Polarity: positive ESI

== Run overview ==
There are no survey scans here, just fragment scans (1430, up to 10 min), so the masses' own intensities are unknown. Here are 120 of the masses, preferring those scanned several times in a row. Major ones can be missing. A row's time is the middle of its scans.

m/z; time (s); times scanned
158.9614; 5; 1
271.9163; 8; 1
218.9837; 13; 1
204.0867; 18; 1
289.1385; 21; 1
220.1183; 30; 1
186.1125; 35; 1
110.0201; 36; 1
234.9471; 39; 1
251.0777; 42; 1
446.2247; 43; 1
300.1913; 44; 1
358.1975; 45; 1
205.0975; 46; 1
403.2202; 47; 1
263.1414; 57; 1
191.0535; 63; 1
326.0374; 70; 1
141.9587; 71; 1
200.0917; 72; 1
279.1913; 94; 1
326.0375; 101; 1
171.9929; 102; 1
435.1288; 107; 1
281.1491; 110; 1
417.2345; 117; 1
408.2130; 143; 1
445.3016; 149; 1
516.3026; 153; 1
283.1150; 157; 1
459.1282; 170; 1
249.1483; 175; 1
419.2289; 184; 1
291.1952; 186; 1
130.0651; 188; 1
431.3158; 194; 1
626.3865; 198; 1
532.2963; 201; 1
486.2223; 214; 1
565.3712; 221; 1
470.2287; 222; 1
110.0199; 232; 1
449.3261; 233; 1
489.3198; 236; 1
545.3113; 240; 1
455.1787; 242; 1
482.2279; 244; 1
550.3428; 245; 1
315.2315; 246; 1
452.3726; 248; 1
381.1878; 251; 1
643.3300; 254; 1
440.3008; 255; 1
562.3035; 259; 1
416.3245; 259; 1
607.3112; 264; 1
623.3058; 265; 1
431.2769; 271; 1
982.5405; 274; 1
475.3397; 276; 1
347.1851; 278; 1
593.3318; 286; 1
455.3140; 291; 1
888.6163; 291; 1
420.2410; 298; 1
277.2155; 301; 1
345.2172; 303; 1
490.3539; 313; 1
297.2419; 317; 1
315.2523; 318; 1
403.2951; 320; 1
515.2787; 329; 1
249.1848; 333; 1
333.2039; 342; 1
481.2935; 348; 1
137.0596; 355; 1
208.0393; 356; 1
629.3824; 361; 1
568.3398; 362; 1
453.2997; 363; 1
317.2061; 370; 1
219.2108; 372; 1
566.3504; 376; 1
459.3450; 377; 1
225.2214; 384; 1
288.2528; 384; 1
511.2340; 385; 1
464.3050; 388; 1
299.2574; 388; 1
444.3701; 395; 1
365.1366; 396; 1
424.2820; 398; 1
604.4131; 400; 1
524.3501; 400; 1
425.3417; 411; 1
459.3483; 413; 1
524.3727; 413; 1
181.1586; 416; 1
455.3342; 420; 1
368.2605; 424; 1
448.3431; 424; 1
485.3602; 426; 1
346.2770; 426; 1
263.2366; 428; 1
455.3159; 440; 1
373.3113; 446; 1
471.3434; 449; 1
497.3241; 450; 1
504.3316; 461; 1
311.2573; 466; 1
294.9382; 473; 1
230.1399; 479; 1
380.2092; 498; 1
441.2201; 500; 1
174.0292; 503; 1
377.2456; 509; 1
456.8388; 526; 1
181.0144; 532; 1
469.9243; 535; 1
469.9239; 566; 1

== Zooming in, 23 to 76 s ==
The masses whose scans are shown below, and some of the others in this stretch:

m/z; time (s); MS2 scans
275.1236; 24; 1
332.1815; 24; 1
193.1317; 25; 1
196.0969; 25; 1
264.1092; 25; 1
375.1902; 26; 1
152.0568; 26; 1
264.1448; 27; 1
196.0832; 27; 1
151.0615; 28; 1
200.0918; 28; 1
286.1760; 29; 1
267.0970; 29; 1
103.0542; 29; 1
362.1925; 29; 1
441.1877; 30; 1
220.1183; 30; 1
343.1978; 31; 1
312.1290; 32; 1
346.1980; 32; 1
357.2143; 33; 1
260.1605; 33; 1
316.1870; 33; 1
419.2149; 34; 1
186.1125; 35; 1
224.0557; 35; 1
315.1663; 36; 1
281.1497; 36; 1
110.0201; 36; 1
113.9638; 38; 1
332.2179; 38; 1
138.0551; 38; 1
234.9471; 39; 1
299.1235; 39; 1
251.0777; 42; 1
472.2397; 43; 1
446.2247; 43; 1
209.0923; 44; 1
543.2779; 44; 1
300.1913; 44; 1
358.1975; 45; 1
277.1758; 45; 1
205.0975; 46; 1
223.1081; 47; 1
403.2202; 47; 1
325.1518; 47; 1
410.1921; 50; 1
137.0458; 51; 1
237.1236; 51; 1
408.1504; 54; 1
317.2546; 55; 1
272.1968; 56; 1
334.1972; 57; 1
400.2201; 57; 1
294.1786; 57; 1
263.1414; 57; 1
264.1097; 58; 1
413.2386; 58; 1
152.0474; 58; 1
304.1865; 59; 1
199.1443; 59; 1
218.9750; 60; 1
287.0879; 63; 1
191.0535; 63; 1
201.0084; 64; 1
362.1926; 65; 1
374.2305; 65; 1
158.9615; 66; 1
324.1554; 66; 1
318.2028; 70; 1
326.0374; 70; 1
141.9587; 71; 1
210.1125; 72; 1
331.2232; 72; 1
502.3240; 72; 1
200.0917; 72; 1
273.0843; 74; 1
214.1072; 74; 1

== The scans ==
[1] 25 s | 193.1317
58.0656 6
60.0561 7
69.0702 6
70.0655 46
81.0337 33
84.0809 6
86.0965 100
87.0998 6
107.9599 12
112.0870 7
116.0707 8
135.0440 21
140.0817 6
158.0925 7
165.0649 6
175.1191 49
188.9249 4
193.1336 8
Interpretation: By mass alone: 86.0965 C5H12N+, 84.0809 C5H10N+, 70.0655 C4H8N+, 69.0702 C5H9+, 58.0656 C3H8N+.

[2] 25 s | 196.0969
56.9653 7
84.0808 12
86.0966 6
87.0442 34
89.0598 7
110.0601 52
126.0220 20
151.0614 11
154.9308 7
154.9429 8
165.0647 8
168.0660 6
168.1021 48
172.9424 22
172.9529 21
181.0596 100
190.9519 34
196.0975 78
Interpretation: Best ion formula, uncertain: C10H14NO3+.

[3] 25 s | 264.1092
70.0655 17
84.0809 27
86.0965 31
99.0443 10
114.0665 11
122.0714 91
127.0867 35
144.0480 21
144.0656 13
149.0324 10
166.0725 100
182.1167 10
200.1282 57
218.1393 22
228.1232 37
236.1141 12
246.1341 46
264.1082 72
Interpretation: Best ion formula, uncertain: C11H14N5O3+. This ion alone may not settle the call.
Assigned peaks:
  70.0655: C4H8N+ (loss of C7H6N4O3)
  84.0809: C5H10N+ (loss of C6H4N4O3)
  99.0443: C5H7O2+ (loss of C6H7N5O)
  114.0665: C4H8N3O+ (loss of C7H6N2O2)
  122.0714: C6H8N3+ (loss of C5H6N2O3)
  127.0867: C6H11N2O+ (loss of C5H3N3O2)
  144.0656: C6H10NO3+ (loss of C5H4N4)
  166.0725: C6H8N5O+ (loss of C5H6O2)
  182.1167: C8H14N4O+•
  236.1141: C10H14N5O2+ (loss of CO)
  264.1082: C11H14N5O3+ (precursor)

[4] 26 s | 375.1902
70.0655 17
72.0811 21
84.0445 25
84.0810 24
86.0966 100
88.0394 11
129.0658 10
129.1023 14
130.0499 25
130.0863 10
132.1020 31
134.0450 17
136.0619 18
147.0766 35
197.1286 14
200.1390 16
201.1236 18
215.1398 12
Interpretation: Tentatively Leu-Asp-Gln, CC(C)CC(N)C(=O)NC(CC(=O)O)C(=O)NC(CCC(N)=O)C(=O)O or a related isomer (C15H26N4O7, [M+H]+). Likely class: Polypeptides.
Chance of each structure for C15H26N4O7 [M+H]+:
  Leu-Asp-Gln, CC(C)CC(N)C(=O)NC(CC(=O)O)C(=O)NC(CCC(N)=O)C(=O)O: 16%
  something else: 84%
Assigned peaks:
  70.0655: C4H8N+
  72.0811: C4H10N+
  84.0445: C4H6NO+
  84.0810: C5H10N+
  86.0966: C5H12N+
  88.0394: C3H6NO2+
  129.0658: C5H9N2O2+
  129.1023: C6H13N2O+
  130.0499: C5H8NO3+
  130.0863: C6H12NO2+
  132.1020: C6H14NO2+
  134.0450: C4H8NO4+
  147.0766: C5H11N2O3+
  197.1286: C10H17N2O2+ (loss of C5H10N2O5)
  200.1390: C9H18N3O2+ (loss of C6H9NO5)
  201.1236: C9H17N2O3+ (loss of C6H10N2O4)
  215.1398: C10H19N2O3+ (loss of C5H8N2O4)

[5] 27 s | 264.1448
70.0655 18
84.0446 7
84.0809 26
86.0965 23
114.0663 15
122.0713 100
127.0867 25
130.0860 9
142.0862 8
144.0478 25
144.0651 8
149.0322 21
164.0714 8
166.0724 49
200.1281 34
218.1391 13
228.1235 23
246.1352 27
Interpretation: Likely formula C11H21NO6 ([M+H]+, ion C11H22NO6+).

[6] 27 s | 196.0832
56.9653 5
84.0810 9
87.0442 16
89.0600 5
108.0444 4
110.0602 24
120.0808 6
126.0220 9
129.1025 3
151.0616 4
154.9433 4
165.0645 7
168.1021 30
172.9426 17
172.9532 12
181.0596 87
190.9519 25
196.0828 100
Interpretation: Best ion formula, uncertain: C7H10N5O2+. This spectrum alone may not be enough to confirm it.
Assigned peaks:
  84.0810: C5H10N+ (loss of C2N4O2)
  87.0442: C4H7O2+ (loss of C3H3N5)
  151.0616: C6H7N4O+ (loss of CH3NO)
  181.0596: C6H7N5O2+•
  196.0828: C7H10N5O2+ (precursor)

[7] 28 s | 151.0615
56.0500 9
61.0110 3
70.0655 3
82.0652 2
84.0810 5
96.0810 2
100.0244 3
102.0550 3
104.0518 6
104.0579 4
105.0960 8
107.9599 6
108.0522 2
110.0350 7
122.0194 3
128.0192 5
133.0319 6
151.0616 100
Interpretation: Ion formula C6H7N4O+; adduct and structure open.

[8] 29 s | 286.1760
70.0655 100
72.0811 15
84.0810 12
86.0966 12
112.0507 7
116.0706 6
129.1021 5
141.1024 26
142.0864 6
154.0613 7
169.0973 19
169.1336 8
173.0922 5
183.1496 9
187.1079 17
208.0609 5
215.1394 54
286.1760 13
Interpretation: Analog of alanylprolyllysine (CC(N)C(=O)N1CCCC1C(=O)NC(CCCCN)C(=O)O); mass difference -29.0265, -CH3N. Formula C13H23N3O4, [M+H]+. The formula is firmer than the structure.
Assigned peaks:
  70.0655: C4H8N+
  72.0811: C4H10N+
  84.0810: C5H10N+
  116.0706: C5H10NO2+ (loss of C8H14N2O2)
  129.1021: C6H13N2O+ (loss of C7H11NO3)
  141.1024: C7H13N2O+ (loss of C6H11NO3)
  169.0973: C8H13N2O2+ (loss of C5H11NO2)
  187.1079: C8H15N2O3+ (loss of C5H9NO)
  215.1394: C10H19N2O3+ (loss of C3H5NO)
  286.1760: C13H24N3O4+ (precursor)

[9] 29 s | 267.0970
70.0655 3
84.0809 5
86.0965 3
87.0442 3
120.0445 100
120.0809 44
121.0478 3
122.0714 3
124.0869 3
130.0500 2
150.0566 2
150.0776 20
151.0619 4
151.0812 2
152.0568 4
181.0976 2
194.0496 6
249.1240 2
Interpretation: Likely Aminobenzoyl-glutamate, Nc1ccc(C(=O)NC(CCC(=O)O)C(=O)O)cc1 (C12H14N2O5, [M+H]+). Likely class: Carboxylic acids and derivatives.
Chance of each structure for C12H14N2O5 [M+H]+:
  Aminobenzoyl-glutamate, Nc1ccc(C(=O)NC(CCC(=O)O)C(=O)O)cc1: 76%
  something else: 24%
Assigned peaks:
  84.0809: C5H10N+ (loss of C7H5NO5)
  120.0445: C7H6NO+ (piece *C(=O)c1ccc(N)cc1)
  120.0809: C8H10N+ (loss of C4H5NO5)

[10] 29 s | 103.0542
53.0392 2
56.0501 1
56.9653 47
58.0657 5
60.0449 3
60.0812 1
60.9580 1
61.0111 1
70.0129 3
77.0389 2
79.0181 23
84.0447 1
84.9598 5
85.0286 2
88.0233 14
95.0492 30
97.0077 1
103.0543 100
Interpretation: Best ion formula, uncertain: C8H7+. Possibly formed in the source. Some main peaks are unassigned, so the spectrum may be mixed.

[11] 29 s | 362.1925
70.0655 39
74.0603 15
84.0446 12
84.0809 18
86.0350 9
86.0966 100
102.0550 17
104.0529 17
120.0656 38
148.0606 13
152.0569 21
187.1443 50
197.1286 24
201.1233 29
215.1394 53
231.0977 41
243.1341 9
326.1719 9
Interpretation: Likely formula C15H27N3O7 ([M+H]+, ion C15H28N3O7+). Likely class: Polypeptides.
Chance of each structure for C15H27N3O7 [M+H]+:
  Leu-Glu-Thr, CC(C)CC(N)C(=O)NC(CCC(=O)O)C(=O)NC(C(=O)O)C(C)O: 9%
  Ile-Glu-Thr, CCC(C)C(N)C(=O)NC(CCC(=O)O)C(=O)NC(C(=O)O)C(C)O: 5%
  Leu-Thr-Glu, CC(C)CC(N)C(=O)NC(C(=O)NC(CCC(=O)O)C(=O)O)C(C)O: 4%
  something else: 82%
Assigned peaks:
  70.0655: C4H8N+
  74.0603: C3H8NO+
  84.0446: C4H6NO+
  84.0809: C5H10N+
  86.0966: C5H12N+
  102.0550: C4H8NO2+
  120.0656: C4H10NO3+
  148.0606: C5H10NO4+
  187.1443: C9H19N2O2+ (loss of C6H9NO5)
  197.1286: C10H17N2O2+ (loss of C5H11NO5)
  201.1233: C9H17N2O3+ (loss of C6H11NO4)
  215.1394: C10H19N2O3+ (loss of C5H9NO4)
  231.0977: C9H15N2O5+ (loss of C6H13NO2)
  243.1341: C11H19N2O4+ (loss of C4H9NO3)
  326.1719: C15H24N3O5+ (loss of 2 H2O)

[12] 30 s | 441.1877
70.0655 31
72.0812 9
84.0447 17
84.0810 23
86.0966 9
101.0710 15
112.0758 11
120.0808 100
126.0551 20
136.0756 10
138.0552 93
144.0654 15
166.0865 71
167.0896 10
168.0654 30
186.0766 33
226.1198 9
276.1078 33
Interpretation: Likely formula C20H28N2O9 ([M+H]+, ion C20H29N2O9+).
Chance of each structure for C20H28N2O9 [M+H]+:
  CC(=O)NC1C(O)OC(CO)C(O)C1OC(C)C(=O)NC(Cc1ccccc1)C(=O)O (in silico): 12%
  something else: 88%
Assigned peaks:
  70.0655: C4H8N+
  72.0812: C4H10N+
  84.0447: C4H6NO+
  84.0810: C5H10N+
  86.0966: C5H12N+
  101.0710: C4H9N2O+
  112.0758: C6H10NO+
  120.0808: C8H10N+
  126.0551: C6H8NO2+
  136.0756: C8H10NO+
  138.0552: C7H8NO2+
  144.0654: C6H10NO3+
  166.0865: C9H12NO2+
  168.0654: C8H10NO3+
  186.0766: C8H12NO4+
  276.1078: C11H18NO7+ (loss of C9H11NO2)

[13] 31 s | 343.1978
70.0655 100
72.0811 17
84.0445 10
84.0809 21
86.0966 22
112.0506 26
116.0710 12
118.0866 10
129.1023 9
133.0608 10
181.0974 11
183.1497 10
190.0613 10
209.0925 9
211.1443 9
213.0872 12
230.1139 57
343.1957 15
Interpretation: Likely formula C15H26N4O5 ([M+H]+, ion C15H27N4O5+). This scan alone may not settle the call.
Chance of each structure for C15H26N4O5 [M+H]+:
  Leu-Asn-Pro, CC(C)CC(N)C(=O)NC(CC(N)=O)C(=O)N1CCCC1C(=O)O: 5%
  Gln-Val-Pro, CC(C)C(NC(=O)C(N)CCC(N)=O)C(=O)N1CCCC1C(=O)O: 3%
  Asn-Ile-Pro, CCC(C)C(NC(=O)C(N)CC(N)=O)C(=O)N1CCCC1C(=O)O: 3%
  something else: 89%
Assigned peaks:
  70.0655: C4H8N+
  72.0811: C4H10N+
  84.0445: C4H6NO+
  84.0809: C5H10N+
  86.0966: C5H12N+
  112.0506: C4H6N3O+
  116.0710: C5H10NO2+
  118.0866: C5H12NO2+
  129.1023: C6H13N2O+
  133.0608: C4H9N2O3+
  181.0974: C9H13N2O2+ (loss of C6H14N2O3)
  183.1497: C10H19N2O+ (loss of C5H8N2O4)
  209.0925: C10H13N2O3+ (loss of C5H14N2O2)
  211.1443: C11H19N2O2+ (loss of C4H8N2O3)
  213.0872: C9H13N2O4+ (loss of C6H14N2O)
  230.1139: C9H16N3O4+ (loss of C6H11NO)
  343.1957: C15H27N4O5+ (precursor)

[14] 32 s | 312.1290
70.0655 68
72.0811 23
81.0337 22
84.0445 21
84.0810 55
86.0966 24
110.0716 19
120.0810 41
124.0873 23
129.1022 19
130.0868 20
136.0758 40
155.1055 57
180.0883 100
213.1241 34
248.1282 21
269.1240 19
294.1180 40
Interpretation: Best ion formula, uncertain: C11H22NO9+. This ion alone may not settle the call.
Assigned peaks:
  70.0655: C4H8N+
  72.0811: C4H10N+
  81.0337: C5H5O+
  84.0445: C4H6NO+
  84.0810: C5H10N+
  86.0966: C5H12N+
  120.0810: C8H10N+
  130.0868: C6H12NO2+ (loss of C5H10O7)
  136.0758: C8H10NO+
  269.1240: C10H21O8+ (loss of HNCO)
  294.1180: C11H20NO8+ (loss of H2O)

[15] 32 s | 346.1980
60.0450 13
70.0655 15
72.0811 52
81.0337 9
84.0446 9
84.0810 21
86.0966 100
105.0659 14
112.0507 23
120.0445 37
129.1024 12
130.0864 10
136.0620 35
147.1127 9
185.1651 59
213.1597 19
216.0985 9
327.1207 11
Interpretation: Likely formula C15H27N3O6 ([M+H]+, ion C15H28N3O6+). Likely class: Polypeptides.
Chance of each structure for C15H27N3O6 [M+H]+:
  Val-Leu-Asp, CC(C)CC(NC(=O)C(N)C(C)C)C(=O)NC(CC(=O)O)C(=O)O: 11%
  Val-Ile-Asp, CCC(C)C(NC(=O)C(N)C(C)C)C(=O)NC(CC(=O)O)C(=O)O: 5%
  Leu-Val-Asp, CC(C)CC(N)C(=O)NC(C(=O)NC(CC(=O)O)C(=O)O)C(C)C: 3%
  something else: 81%
Assigned peaks:
  60.0450: C2H6NO+
  70.0655: C4H8N+
  72.0811: C4H10N+
  81.0337: C5H5O+
  84.0446: C4H6NO+
  84.0810: C5H10N+
  86.0966: C5H12N+
  105.0659: C3H9N2O2+
  112.0507: C4H6N3O+
  120.0445: C7H6NO+
  129.1024: C6H13N2O+
  130.0864: C6H12NO2+
  147.1127: C6H15N2O2+ (loss of C9H13NO4)
  185.1651: C10H21N2O+ (loss of C5H7NO5)
  213.1597: C11H21N2O2+ (loss of C4H7NO4)
  216.0985: C8H14N3O4+ (loss of C7H14O2)

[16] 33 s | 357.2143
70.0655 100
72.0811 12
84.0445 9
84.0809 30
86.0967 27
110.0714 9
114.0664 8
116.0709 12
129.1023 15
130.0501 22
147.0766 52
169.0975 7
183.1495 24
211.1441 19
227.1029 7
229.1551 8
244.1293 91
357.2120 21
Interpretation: Likely formula C16H28N4O5 ([M+H]+, ion C16H29N4O5+).
Chance of each structure for C16H28N4O5 [M+H]+:
  Leu-Pro-Gln, CC(C)CC(N)C(=O)N1CCCC1C(=O)NC(CCC(N)=O)C(=O)O: 24%
  Ile-Pro-Gln, CCC(C)C(N)C(=O)N1CCCC1C(=O)NC(CCC(N)=O)C(=O)O: 15%
  something else: 61%
Assigned peaks:
  70.0655: C4H8N+
  72.0811: C4H10N+
  84.0445: C4H6NO+
  84.0809: C5H10N+
  86.0967: C5H12N+
  110.0714: C5H8N3+
  114.0664: C4H8N3O+
  116.0709: C5H10NO2+
  129.1023: C6H13N2O+
  130.0501: C5H8NO3+
  147.0766: C5H11N2O3+
  169.0975: C8H13N2O2+ (loss of C8H16N2O3)
  183.1495: C10H19N2O+ (loss of C6H10N2O4)
  211.1441: C11H19N2O2+ (loss of C5H10N2O3)
  227.1029: C10H15N2O4+ (loss of C6H14N2O)
  229.1551: C11H21N2O3+ (loss of C5H8N2O2)
  244.1293: C10H18N3O4+ (loss of C6H11NO)
  357.2120: C16H29N4O5+ (precursor)

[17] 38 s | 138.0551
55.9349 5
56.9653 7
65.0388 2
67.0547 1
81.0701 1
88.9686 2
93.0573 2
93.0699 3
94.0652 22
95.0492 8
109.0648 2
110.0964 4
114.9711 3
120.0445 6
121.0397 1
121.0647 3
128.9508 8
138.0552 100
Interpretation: Ion formula C7H8NO2+; adduct and structure open. Likely class: Benzene and substituted derivatives.
Assigned peaks:
  65.0388: C5H5+ (loss of C2H3NO2)
  67.0547: C5H7+ (loss of C2HNO2)
  94.0652: C6H8N+ (loss of CO2)
  95.0492: C6H7O+ (loss of HNCO)
  120.0445: C7H6NO+ (loss of H2O)
  138.0552: C7H8NO2+ (precursor)

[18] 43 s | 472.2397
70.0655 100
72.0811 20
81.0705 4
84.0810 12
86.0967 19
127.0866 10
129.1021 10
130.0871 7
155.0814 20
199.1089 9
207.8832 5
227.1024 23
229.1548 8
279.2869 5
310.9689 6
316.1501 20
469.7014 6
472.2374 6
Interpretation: Likely formula C20H33N5O8 ([M+H]+, ion C20H34N5O8+). This scan alone may not settle the call.
Assigned peaks:
  70.0655: C4H8N+
  72.0811: C4H10N+
  81.0705: C6H9+
  84.0810: C5H10N+
  86.0967: C5H12N+
  127.0866: C6H11N2O+
  129.1021: C6H13N2O+
  130.0871: C6H12NO2+
  155.0814: C7H11N2O2+
  199.1089: C9H15N2O3+
  227.1024: C10H15N2O4+
  229.1548: C11H21N2O3+
  316.1501: C13H22N3O6+ (loss of C7H12N2O2)
  472.2374: C20H34N5O8+ (precursor)

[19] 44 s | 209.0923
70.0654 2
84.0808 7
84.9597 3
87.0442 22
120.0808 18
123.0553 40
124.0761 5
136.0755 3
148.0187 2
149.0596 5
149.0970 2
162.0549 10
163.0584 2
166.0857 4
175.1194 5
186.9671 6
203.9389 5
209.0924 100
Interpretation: Ion formula C10H13N2O3+; adduct and structure open.
Assigned peaks:
  70.0654: C4H8N+ (loss of C6H5NO3)
  84.0808: C5H10N+ (loss of C5H3NO3)
  87.0442: C4H7O2+ (loss of C6H6N2O)
  120.0808: C8H10N+ (loss of C2H3NO3)
  123.0553: C6H7N2O+ (loss of C4H6O2)
  124.0761: C7H10NO+ (loss of C3H3NO2)
  136.0755: C8H10NO+ (loss of C2H3NO2)
  149.0596: C9H9O2+ (loss of CH4N2O)
  162.0549: C9H8NO2+ (loss of CH5NO)
  166.0857: C9H12NO2+ (loss of HNCO)
  209.0924: C10H13N2O3+ (precursor)

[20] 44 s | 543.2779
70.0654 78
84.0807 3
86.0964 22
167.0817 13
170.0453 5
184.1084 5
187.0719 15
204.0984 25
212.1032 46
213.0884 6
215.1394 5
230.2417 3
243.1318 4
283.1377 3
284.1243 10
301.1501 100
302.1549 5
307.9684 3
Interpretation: Likely formula C23H38N6O9 ([M+H]+, ion C23H39N6O9+).
Assigned peaks:
  70.0654: C4H8N+
  86.0964: C5H12N+
  167.0817: C8H11N2O2+
  184.1084: C8H14N3O2+
  204.0984: C7H14N3O4+
  212.1032: C9H14N3O3+
  213.0884: C10H9N6+
  215.1394: C10H19N2O3+
  284.1243: C12H18N3O5+

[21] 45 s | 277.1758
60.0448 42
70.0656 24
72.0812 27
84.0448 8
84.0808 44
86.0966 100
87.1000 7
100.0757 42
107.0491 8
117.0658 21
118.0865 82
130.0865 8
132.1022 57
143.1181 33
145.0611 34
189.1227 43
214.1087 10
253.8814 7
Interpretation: Likely formula C12H24N2O5 ([M+H]+, ion C12H25N2O5+). Likely class: Carboxylic acids and derivatives.
Assigned peaks:
  60.0448: C2H6NO+
  70.0656: C4H8N+
  72.0812: C4H10N+
  84.0448: C4H6NO+ (loss of C8H19NO4)
  84.0808: C5H10N+ (loss of C7H15NO5)
  86.0966: C5H12N+ (loss of C7H13NO5)
  100.0757: C5H10NO+ (loss of C7H15NO4)
  107.0491: C7H7O+
  117.0658: C4H9N2O2+ (loss of C8H16O3)
  118.0865: C5H12NO2+ (loss of C7H13NO3)
  130.0865: C6H12NO2+ (loss of C6H13NO3)
  132.1022: C6H14NO2+ (loss of C6H11NO3)
  143.1181: C7H15N2O+ (loss of C5H10O4)
  145.0611: C5H9N2O3+ (loss of C7H16O2)
  189.1227: C8H17N2O3+ (loss of C4H8O2)
  214.1087: C10H16NO4+

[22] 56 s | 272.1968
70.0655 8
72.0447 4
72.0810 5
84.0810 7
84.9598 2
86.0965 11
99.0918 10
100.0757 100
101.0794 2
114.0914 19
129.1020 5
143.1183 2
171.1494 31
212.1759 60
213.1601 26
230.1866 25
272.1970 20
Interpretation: Ion formula C13H26N3O3+; adduct and structure open. Likely class: Carboxylic acids and derivatives.
Assigned peaks:
  70.0655: C4H8N+
  72.0810: C4H10N+
  84.0810: C5H10N+ (loss of C8H16N2O3)
  86.0965: C5H12N+ (loss of C8H14N2O3)
  99.0918: C5H11N2+ (loss of C8H15NO3)
  100.0757: C5H10NO+ (loss of C8H16N2O2)
  114.0914: C6H12NO+ (loss of C7H14N2O2)
  129.1020: C6H13N2O+ (loss of C7H13NO2)
  171.1494: C9H19N2O+ (loss of C4H7NO2)
  212.1759: C11H22N3O+ (loss of C2H4O2)
  213.1601: C11H21N2O2+ (loss of C2H5NO)
  230.1866: C11H24N3O2+ (loss of C2H2O)
  272.1970: C13H26N3O3+ (precursor)

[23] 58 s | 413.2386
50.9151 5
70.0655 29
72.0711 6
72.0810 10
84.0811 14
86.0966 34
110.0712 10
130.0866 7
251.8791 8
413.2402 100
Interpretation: Ion formula C19H33N4O6+; adduct and structure open. This ion alone may not settle the call.
Assigned peaks:
  70.0655: C4H8N+
  72.0810: C4H10N+
  84.0811: C5H10N+
  86.0966: C5H12N+
  110.0712: C5H8N3+
  130.0866: C6H12NO2+
  413.2402: C19H33N4O6+ (precursor)

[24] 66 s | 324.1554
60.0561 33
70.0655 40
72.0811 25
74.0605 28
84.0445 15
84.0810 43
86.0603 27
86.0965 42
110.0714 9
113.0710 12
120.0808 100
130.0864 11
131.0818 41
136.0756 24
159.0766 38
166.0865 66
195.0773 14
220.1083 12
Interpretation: Likely formula C15H21N3O5 ([M+H]+, ion C15H22N3O5+).
Chance of each structure for C15H21N3O5 [M+H]+:
  Gly-Thr-Phe, CC(O)C(NC(=O)CN)C(=O)NC(Cc1ccccc1)C(=O)O: 35%
  Thr-Gly-Phe, CC(O)C(N)C(=O)NCC(=O)NC(Cc1ccccc1)C(=O)O: 8%
  something else: 57%
Assigned peaks:
  70.0655: C4H8N+
  72.0811: C4H10N+
  74.0605: C3H8NO+
  84.0445: C4H6NO+
  84.0810: C5H10N+
  86.0603: C4H8NO+
  86.0965: C5H12N+
  110.0714: C5H8N3+
  113.0710: C5H9N2O+
  120.0808: C8H10N+
  130.0864: C6H12NO2+ (loss of C9H10N2O3)
  131.0818: C5H11N2O2+ (loss of C10H11NO3)
  136.0756: C8H10NO+ (loss of C7H12N2O4)
  159.0766: C6H11N2O3+ (loss of C9H11NO2)
  166.0865: C9H12NO2+ (loss of C6H10N2O3)
  195.0773: C9H11N2O3+ (loss of C6H11NO2)
  220.1083: C11H14N3O2+ (loss of C4H8O3)

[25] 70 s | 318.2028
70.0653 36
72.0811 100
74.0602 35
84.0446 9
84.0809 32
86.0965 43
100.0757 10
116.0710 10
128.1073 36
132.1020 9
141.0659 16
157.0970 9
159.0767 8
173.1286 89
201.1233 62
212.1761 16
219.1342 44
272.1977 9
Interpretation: Likely formula C14H27N3O5 ([M+H]+, ion C14H28N3O5+).
Chance of each structure for C14H27N3O5 [M+H]+:
  Val-Thr-Val, CC(C)C(N)C(=O)NC(C(=O)NC(C(=O)O)C(C)C)C(C)O: 49%
  something else: 51%
Assigned peaks:
  70.0653: C4H8N+
  72.0811: C4H10N+
  74.0602: C3H8NO+
  84.0446: C4H6NO+
  84.0809: C5H10N+
  86.0965: C5H12N+
  100.0757: C5H10NO+
  116.0710: C5H10NO2+
  128.1073: C7H14NO+ (loss of C7H14N2O4)
  132.1020: C6H14NO2+ (loss of C8H14N2O3)
  141.0659: C6H9N2O2+ (loss of C8H19NO3)
  157.0970: C7H13N2O2+ (loss of C7H15NO3)
  159.0767: C6H11N2O3+ (loss of C8H17NO2)
  173.1286: C8H17N2O2+ (loss of C6H11NO3)
  201.1233: C9H17N2O3+ (loss of C5H11NO2)
  212.1761: C11H22N3O+ (loss of C3H6O4)
  219.1342: C9H19N2O4+ (loss of C5H9NO)
  272.1977: C13H26N3O3+ (loss of CH2O2)

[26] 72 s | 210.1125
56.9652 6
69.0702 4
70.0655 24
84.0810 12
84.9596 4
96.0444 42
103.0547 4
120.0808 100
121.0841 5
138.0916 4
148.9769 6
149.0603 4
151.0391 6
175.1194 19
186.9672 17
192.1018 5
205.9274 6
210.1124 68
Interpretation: Ion formula C11H16NO3+; adduct and structure open.
Assigned peaks:
  70.0655: C4H8N+ (loss of C7H8O3)
  84.0810: C5H10N+ (loss of C6H6O3)
  96.0444: C5H6NO+ (loss of C6H10O2)
  120.0808: C8H10N+ (loss of C3H6O3)
  149.0603: C9H9O2+ (loss of C2H7NO)
  151.0391: C8H7O3+ (loss of C3H9N)
  192.1018: C11H14NO2+ (loss of H2O)
  210.1124: C11H16NO3+ (precursor)

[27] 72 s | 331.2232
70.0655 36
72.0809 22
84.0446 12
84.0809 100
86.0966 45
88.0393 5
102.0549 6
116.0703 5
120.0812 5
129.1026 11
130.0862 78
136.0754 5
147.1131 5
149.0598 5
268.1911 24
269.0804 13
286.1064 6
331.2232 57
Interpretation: Likely formula C16H30N2O5 ([M+H]+, ion C16H31N2O5+).
Assigned peaks:
  70.0655: C4H8N+
  72.0809: C4H10N+
  84.0446: C4H6NO+
  84.0809: C5H10N+
  86.0966: C5H12N+
  88.0393: C3H6NO2+
  102.0549: C4H8NO2+
  116.0703: C5H10NO2+
  120.0812: C8H10N+
  129.1026: C6H13N2O+
  130.0862: C6H12NO2+
  136.0754: C8H10NO+
  147.1131: C6H15N2O2+ (loss of C10H16O3)
  149.0598: C9H9O2+
  268.1911: C15H26NO3+ (loss of CH5NO2)
  331.2232: C16H31N2O5+ (precursor)

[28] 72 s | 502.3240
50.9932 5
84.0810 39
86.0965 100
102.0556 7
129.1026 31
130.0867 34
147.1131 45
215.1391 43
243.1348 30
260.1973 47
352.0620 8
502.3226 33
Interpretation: Likely formula C23H43N5O7 ([M+H]+, ion C23H44N5O7+). Likely class: Polypeptides.
Assigned peaks:
  84.0810: C5H10N+
  86.0965: C5H12N+
  102.0556: C4H8NO2+
  129.1026: C6H13N2O+
  130.0867: C6H12NO2+
  147.1131: C6H15N2O2+
  215.1391: C10H19N2O3+
  243.1348: C11H19N2O4+
  260.1973: C12H26N3O3+
  502.3226: C23H44N5O7+ (precursor)

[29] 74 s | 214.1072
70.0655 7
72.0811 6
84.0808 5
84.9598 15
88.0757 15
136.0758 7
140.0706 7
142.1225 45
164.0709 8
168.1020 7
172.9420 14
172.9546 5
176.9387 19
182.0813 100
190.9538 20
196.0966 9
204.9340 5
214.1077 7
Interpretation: Likely formula C10H15NO4 ([M+H]+, ion C10H16NO4+).
Assigned peaks:
  70.0655: C4H8N+ (loss of C6H8O4)
  72.0811: C4H10N+ (loss of C6H6O4)
  84.0808: C5H10N+ (loss of C5H6O4)
  88.0757: C4H10NO+ (loss of C6H6O3)
  136.0758: C8H10NO+ (loss of C2H6O3)
  140.0706: C7H10NO2+ (loss of C3H6O2)
  142.1225: C8H16NO+ (loss of C2O3)
  164.0709: C9H10NO2+
  168.1020: C9H14NO2+ (loss of CH2O2)
  182.0813: C9H12NO3+ (loss of CH4O)
  196.0966: C10H14NO3+ (loss of H2O)
  214.1077: C10H16NO4+ (precursor)

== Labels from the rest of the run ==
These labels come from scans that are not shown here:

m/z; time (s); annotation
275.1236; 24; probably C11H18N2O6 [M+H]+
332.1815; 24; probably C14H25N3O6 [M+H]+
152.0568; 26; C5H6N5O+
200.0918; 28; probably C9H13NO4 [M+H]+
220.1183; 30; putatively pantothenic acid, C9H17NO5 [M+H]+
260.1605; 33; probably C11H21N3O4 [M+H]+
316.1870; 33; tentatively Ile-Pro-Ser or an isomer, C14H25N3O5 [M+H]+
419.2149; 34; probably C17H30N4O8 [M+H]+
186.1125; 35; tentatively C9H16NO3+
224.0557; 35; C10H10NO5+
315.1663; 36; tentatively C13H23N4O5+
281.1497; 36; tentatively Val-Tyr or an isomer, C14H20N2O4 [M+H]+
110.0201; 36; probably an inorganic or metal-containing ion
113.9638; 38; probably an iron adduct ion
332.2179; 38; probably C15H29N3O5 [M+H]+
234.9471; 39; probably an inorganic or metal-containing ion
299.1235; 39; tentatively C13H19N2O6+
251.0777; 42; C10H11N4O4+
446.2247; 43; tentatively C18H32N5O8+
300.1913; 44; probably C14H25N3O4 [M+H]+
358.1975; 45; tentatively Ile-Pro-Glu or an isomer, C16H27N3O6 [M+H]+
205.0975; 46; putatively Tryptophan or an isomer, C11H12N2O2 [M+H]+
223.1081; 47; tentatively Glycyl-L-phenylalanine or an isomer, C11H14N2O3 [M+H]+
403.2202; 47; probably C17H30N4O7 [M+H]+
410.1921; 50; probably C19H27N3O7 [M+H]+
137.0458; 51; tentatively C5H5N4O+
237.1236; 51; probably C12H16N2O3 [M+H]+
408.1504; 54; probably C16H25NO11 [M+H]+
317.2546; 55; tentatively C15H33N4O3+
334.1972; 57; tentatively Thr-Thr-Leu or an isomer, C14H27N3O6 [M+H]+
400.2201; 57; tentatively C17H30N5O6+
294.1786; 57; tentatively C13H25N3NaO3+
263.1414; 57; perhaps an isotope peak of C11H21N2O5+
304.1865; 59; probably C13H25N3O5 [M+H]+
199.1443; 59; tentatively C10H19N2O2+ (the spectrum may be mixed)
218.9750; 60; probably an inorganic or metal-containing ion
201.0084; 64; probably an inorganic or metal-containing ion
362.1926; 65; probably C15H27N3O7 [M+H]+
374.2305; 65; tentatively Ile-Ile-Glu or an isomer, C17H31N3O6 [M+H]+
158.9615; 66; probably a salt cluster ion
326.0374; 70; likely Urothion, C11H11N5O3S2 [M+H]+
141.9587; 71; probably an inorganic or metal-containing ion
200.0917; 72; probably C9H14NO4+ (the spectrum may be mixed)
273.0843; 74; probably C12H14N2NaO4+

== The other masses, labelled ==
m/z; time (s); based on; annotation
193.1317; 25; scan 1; unassigned
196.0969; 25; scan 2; tentatively C10H14NO3+
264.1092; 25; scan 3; tentatively C11H14N5O3+
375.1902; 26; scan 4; tentatively Leu-Asp-Gln or an isomer, C15H26N4O7 [M+H]+
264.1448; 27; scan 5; probably C11H21NO6 [M+H]+
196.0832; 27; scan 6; tentatively C7H10N5O2+
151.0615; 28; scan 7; probably C6H7N4O+
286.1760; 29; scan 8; probably C13H23N3O4 [M+H]+
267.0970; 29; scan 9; likely Aminobenzoyl-glutamate, C12H14N2O5 [M+H]+
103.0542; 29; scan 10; tentatively C8H7+ (the spectrum may be mixed)
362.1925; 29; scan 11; probably C15H27N3O7 [M+H]+
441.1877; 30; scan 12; probably C20H28N2O9 [M+H]+
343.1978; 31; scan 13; probably C15H26N4O5 [M+H]+
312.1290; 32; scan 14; tentatively C11H22NO9+
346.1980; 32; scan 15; probably C15H27N3O6 [M+H]+
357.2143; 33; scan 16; probably C16H28N4O5 [M+H]+
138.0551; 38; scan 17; C7H8NO2+
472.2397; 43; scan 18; probably C20H33N5O8 [M+H]+
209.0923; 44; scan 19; C10H13N2O3+
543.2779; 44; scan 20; probably C23H38N6O9 [M+H]+
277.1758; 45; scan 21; probably C12H24N2O5 [M+H]+
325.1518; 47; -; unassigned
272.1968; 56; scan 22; C13H26N3O3+
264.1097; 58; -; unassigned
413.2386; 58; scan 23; probably C19H33N4O6+
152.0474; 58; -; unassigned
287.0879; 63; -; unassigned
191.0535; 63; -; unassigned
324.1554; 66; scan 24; probably C15H21N3O5 [M+H]+
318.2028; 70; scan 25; probably C14H27N3O5 [M+H]+
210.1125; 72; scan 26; C11H16NO3+
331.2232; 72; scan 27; probably C16H30N2O5 [M+H]+
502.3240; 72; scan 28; probably C23H43N5O7 [M+H]+
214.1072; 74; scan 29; probably C10H15NO4 [M+H]+